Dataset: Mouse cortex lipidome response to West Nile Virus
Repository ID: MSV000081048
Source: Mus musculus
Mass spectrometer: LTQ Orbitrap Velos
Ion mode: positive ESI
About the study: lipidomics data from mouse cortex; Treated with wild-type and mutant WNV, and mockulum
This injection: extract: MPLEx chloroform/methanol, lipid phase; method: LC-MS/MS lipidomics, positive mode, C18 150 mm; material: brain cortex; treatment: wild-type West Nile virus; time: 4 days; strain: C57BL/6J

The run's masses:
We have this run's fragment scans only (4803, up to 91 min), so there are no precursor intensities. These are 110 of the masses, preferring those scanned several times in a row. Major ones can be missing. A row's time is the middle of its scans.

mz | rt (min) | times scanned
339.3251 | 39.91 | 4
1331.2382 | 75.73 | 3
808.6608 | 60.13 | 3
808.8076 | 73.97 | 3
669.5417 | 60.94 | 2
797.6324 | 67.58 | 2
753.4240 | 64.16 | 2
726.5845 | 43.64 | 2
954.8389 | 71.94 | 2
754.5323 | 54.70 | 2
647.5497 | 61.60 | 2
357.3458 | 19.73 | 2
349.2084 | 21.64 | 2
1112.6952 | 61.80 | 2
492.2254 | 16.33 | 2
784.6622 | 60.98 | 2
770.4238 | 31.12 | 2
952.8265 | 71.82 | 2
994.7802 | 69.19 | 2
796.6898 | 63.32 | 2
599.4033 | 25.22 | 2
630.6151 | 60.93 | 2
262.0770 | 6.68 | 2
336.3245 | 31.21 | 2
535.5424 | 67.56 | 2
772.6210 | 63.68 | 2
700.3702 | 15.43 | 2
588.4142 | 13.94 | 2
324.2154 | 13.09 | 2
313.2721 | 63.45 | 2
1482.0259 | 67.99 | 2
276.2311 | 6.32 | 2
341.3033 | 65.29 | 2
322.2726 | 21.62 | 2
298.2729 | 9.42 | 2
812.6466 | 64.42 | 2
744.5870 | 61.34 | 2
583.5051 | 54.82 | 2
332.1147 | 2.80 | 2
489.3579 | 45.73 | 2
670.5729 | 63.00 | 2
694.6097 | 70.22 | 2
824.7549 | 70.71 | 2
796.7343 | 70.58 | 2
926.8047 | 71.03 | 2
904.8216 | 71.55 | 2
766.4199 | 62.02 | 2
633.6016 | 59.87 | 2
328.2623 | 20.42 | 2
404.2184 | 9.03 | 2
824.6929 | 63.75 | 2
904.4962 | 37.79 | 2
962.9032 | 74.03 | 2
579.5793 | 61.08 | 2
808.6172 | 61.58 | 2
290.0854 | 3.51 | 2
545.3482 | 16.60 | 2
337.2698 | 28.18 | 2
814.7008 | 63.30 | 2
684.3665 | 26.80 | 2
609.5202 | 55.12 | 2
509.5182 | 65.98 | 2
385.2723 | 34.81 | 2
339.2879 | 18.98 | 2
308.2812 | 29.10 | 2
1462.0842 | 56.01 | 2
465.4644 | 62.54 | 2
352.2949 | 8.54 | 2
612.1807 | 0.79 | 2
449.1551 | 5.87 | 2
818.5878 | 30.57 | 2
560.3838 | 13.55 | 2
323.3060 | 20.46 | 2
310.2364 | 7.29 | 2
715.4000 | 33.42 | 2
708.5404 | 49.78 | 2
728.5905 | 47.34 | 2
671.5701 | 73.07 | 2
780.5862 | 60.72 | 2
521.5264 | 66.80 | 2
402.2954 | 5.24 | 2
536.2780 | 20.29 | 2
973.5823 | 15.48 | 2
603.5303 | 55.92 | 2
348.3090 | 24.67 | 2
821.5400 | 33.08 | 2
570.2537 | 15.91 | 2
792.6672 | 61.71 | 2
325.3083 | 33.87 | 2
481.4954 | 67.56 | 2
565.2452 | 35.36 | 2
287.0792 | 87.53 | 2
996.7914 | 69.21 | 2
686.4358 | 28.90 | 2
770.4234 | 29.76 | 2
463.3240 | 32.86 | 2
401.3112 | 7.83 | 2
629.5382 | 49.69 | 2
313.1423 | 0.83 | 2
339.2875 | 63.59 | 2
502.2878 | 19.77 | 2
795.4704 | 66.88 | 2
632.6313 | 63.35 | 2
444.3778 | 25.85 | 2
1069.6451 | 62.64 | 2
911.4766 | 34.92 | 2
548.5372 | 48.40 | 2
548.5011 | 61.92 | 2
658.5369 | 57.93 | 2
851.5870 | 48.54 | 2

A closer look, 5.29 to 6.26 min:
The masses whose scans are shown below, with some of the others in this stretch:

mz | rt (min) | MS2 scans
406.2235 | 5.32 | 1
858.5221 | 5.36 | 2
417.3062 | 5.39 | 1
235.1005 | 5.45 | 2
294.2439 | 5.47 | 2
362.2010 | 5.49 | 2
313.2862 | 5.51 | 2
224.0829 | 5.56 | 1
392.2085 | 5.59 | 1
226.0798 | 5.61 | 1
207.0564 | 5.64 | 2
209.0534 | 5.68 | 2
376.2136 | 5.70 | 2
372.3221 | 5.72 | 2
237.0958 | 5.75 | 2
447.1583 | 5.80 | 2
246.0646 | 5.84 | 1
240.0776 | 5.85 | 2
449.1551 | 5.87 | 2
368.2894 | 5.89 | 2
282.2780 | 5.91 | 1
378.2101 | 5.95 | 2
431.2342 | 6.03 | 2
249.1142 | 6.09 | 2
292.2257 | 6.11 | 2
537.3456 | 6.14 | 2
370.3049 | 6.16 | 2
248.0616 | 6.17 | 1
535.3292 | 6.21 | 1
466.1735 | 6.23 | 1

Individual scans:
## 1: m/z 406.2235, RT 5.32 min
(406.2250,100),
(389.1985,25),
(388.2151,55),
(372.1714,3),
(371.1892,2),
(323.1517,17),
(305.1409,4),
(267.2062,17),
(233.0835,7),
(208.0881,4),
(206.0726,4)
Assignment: Likely formula C22H32ClN3O2 ([M+H]+, ion C22H33ClN3O2+).
Assigned peaks: 206.0726 C12H13ClN+; 208.0881 C12H15ClN+; 233.0835 C13H14ClN2+; 267.2062 C15H27N2O2+; 305.1409 C17H22ClN2O+; 323.1517 C17H24ClN2O2+ (loss of C5H9N); 371.1892 C22H28ClN2O+ (loss of H2O + NH3); 388.2151 C22H31ClN3O+ (loss of H2O); 389.1985 C22H30ClN2O2+ (loss of NH3); 406.2250 C22H33ClN3O2+ precursor

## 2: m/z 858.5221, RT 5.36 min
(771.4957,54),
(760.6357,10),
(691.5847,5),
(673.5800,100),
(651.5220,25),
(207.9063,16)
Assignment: Ion formula C46H78NNaO10P+; adduct and structure open. This scan alone may not settle the call.

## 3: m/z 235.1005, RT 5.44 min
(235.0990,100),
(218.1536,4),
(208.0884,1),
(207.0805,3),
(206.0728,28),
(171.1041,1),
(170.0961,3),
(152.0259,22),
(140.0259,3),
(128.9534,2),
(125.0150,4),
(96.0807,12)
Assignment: Small ions: 170.0961 C12H12N+, 96.0807 C6H10N+.

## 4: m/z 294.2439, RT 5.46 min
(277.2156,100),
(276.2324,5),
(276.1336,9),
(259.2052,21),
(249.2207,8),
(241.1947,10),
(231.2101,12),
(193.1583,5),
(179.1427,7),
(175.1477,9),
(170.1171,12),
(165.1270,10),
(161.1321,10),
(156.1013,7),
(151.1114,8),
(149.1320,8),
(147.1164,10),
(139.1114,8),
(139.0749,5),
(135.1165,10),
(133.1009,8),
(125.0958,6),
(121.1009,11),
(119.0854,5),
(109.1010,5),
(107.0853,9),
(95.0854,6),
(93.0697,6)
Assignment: Small ions: 165.1270 C11H17O+, 161.1321 C12H17+, 151.1114 C10H15O+, 149.1320 C11H17+, 147.1164 C11H15+, 139.1114 C9H15O+, 135.1165 C10H15+, 133.1009 C10H13+, 125.0958 C8H13O+, 121.1009 C9H13+, 119.0854 C9H11+, 109.1010 C8H13+, 107.0853 C8H11+, 95.0854 C7H11+, 93.0697 C7H9+.

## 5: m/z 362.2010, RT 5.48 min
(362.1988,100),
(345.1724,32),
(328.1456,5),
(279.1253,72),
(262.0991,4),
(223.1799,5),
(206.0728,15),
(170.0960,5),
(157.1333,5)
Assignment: Small ions: 157.1333 C8H17N2O+.

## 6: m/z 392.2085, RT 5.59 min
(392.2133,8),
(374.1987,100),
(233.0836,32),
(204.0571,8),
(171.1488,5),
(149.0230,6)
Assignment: Likely formula C21H30ClN3O2 ([M+H]+, ion C21H31ClN3O2+).
Assigned peaks: 171.1488 C9H19N2O+; 204.0571 C12H11ClN+; 233.0836 C13H14ClN2+; 374.1987 C21H29ClN3O+ (loss of H2O); 392.2133 C21H31ClN3O2+ precursor

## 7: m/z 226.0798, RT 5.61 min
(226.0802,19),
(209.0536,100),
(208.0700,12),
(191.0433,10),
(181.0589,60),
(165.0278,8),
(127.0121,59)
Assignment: Best ion formula, uncertain: C12H15ClNO+. What was isolated is the M+2 isotope of that ion.

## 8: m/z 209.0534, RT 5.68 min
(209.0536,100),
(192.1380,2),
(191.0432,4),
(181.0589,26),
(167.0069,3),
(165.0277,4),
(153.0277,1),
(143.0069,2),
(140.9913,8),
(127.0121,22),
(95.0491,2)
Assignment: Best ion formula, uncertain: C12H12ClO+. What was isolated is the M+2 isotope of that ion.

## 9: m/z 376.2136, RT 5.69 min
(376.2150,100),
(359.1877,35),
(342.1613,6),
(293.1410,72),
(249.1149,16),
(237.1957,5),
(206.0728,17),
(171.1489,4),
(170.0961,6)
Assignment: Likely formula C21H30ClN3O ([M+H]+, ion C21H31ClN3O+).
Assigned peaks: 170.0961 C12H12N+; 171.1489 C9H19N2O+; 206.0728 C12H13ClN+; 237.1957 C14H25N2O+; 249.1149 C14H18ClN2+; 293.1410 C16H22ClN2O+ (loss of C5H9N); 359.1877 C21H28ClN2O+ (loss of NH3); 376.2150 C21H31ClN3O+ precursor

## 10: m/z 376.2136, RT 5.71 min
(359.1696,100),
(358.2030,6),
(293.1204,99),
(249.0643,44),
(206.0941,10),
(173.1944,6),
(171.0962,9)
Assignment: Best ion formula, uncertain: C21H31ClN3O+. This scan alone may not settle the call. Much of the strong signal is not assigned to this ion.

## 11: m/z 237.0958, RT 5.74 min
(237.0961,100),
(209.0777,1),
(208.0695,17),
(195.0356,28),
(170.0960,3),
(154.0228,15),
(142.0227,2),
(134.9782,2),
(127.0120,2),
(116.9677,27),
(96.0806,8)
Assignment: No annotation.

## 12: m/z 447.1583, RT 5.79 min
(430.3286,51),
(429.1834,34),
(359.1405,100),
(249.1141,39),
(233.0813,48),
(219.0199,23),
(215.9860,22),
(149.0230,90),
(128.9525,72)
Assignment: Best ion formula, uncertain: C24H29Cl2N2O2+. This ion alone may not settle the call.

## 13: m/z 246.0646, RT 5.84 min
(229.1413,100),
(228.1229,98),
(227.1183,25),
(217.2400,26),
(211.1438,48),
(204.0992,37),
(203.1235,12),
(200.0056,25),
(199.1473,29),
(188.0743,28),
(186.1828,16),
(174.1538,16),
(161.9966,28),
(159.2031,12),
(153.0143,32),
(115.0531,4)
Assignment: Ion formula C12H14ClNNaO+; adduct and structure open. This ion alone may not settle the call. Much of the strong signal is not assigned to this ion.

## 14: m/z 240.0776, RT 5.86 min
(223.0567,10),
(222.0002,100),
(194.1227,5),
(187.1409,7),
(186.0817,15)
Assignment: Ion formula C12H15ClNO2+; adduct and structure open. This scan alone may not settle the call. Much of the strong signal is not assigned to this ion.

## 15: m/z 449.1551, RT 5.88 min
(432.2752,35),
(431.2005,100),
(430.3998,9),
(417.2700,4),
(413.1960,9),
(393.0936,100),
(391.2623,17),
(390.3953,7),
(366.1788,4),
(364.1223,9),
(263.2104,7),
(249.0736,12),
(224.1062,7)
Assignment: Best ion formula, uncertain: C24H26NaO7+.

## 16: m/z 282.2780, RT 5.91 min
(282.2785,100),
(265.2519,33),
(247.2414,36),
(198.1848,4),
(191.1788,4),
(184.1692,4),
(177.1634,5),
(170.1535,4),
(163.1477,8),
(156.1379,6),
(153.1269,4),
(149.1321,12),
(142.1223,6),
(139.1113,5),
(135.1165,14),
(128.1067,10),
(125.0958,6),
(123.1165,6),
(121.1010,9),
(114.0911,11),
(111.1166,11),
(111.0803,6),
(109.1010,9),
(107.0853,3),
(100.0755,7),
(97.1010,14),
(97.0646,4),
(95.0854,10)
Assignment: Tentatively the lipid FA 18:1 amide (C18H35NO, [M+H]+).
Assigned peaks: 95.0854 C7H11+; 97.0646 C6H9O+; 97.1010 C7H13+; 100.0755 C5H10NO+; 107.0853 C8H11+; 109.1010 C8H13+; 111.0803 C7H11O+; 111.1166 C8H15+; 114.0911 C6H12NO+; 121.1010 C9H13+; 123.1165 C9H15+; 125.0958 C8H13O+; 128.1067 C7H14NO+; 135.1165 C10H15+; 139.1113 C9H15O+; 142.1223 C8H16NO+; 149.1321 C11H17+; 153.1269 C10H17O+; 156.1379 C9H18NO+; 170.1535 C10H20NO+; 184.1692 C11H22NO+ (loss of C7H14); 198.1848 C12H24NO+ (loss of C6H12); 247.2414 C18H31+ (loss of H2O + NH3); 265.2519 C18H33O+ (loss of NH3); 282.2785 C18H36NO+ precursor

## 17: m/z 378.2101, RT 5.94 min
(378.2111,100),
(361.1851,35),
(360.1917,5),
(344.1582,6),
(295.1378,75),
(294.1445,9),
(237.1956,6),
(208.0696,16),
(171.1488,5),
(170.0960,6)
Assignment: Tentative formulas, best first: C16H29N5NaO4+ 0.13. Neutral losses: NH3 to 361.1851. Small ions: 171.1488 C9H19N2O+, 170.0960 C12H12N+.

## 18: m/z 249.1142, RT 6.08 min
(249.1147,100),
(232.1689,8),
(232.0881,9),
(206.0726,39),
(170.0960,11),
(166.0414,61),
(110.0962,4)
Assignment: Ion formula C14H18ClN2+; adduct and structure open.
Assigned peaks: 110.0962 C7H12N+; 166.0414 C9H9ClN+ (loss of C5H9N); 170.0960 C12H12N+ (loss of C2H6ClN); 206.0726 C12H13ClN+ (loss of C2H5N); 232.0881 C14H15ClN+ (loss of NH3); 249.1147 C14H18ClN2+ precursor

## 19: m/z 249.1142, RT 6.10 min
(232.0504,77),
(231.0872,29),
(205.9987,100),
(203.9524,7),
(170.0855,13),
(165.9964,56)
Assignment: Ion formula C14H18ClN2+; adduct and structure open. This scan alone may not settle the call. Much of the strong signal is not assigned to this ion.

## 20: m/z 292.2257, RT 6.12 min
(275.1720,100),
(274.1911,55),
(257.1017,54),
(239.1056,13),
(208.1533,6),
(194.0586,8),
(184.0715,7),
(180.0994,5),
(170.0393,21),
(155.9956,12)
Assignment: Best ion formula, uncertain: C18H30NO2+. Much of the strong signal is not assigned to this ion.

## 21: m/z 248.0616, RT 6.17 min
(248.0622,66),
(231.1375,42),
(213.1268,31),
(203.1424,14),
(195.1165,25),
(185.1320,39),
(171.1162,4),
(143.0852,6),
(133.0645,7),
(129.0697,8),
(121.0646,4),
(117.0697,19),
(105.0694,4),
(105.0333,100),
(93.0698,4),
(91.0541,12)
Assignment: Unassigned.

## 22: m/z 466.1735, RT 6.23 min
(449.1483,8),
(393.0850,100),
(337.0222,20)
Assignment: Tentative formulas, best first: C28H24N3O4+ 0.81. Under C28H24N3O4+: peaks explained: 449.1483 C28H21N2O4+, 393.0850 C24H13N2O4+.

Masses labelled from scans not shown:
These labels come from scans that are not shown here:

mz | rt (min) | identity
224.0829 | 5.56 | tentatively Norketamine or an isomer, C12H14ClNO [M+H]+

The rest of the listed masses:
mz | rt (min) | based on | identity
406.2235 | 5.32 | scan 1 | probably C22H32ClN3O2 [M+H]+
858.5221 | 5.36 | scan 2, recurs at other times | probably C46H78NNaO10P+ (perhaps background, or a peak's tail)
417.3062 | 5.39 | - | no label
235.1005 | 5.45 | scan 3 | no label
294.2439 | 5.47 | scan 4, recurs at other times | no label (perhaps background, or a peak's tail)
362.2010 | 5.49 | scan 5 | no label
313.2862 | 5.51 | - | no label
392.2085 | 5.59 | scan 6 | probably C21H30ClN3O2 [M+H]+
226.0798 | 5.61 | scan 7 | perhaps an isotope peak of C12H15ClNO+
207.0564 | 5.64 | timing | probably [M+H-NH3]+ of the molecule that gives 224.0829 (tentatively Norketamine or an isomer)
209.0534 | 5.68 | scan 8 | perhaps an isotope peak of C12H12ClO+
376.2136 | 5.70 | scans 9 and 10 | probably C21H30ClN3O [M+H]+
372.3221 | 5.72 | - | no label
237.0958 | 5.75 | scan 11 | no label
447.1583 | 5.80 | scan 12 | tentatively C24H29Cl2N2O2+
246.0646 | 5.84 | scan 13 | probably C12H14ClNNaO+ (the spectrum may be mixed)
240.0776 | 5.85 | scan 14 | probably C12H15ClNO2+ (the spectrum may be mixed)
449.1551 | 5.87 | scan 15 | tentatively C24H26NaO7+
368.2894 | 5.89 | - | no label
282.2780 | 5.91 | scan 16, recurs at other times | tentatively FA 18:1 amide, C18H35NO [M+H]+, usually a lab contaminant (perhaps background, or a peak's tail)
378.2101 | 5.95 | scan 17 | no label
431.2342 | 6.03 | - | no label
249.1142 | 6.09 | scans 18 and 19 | C14H18ClN2+
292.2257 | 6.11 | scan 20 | tentatively C18H30NO2+ (the spectrum may be mixed)
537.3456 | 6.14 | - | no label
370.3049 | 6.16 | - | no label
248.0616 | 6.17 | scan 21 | no label
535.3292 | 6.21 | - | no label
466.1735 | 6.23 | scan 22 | no label

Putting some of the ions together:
- At 5.56 min, 2 masses probably come from one molecule, tentatively Norketamine or an isomer (C12H14ClNO): 224.0829 [M+H]+ and 207.0564 [M+H-NH3]+.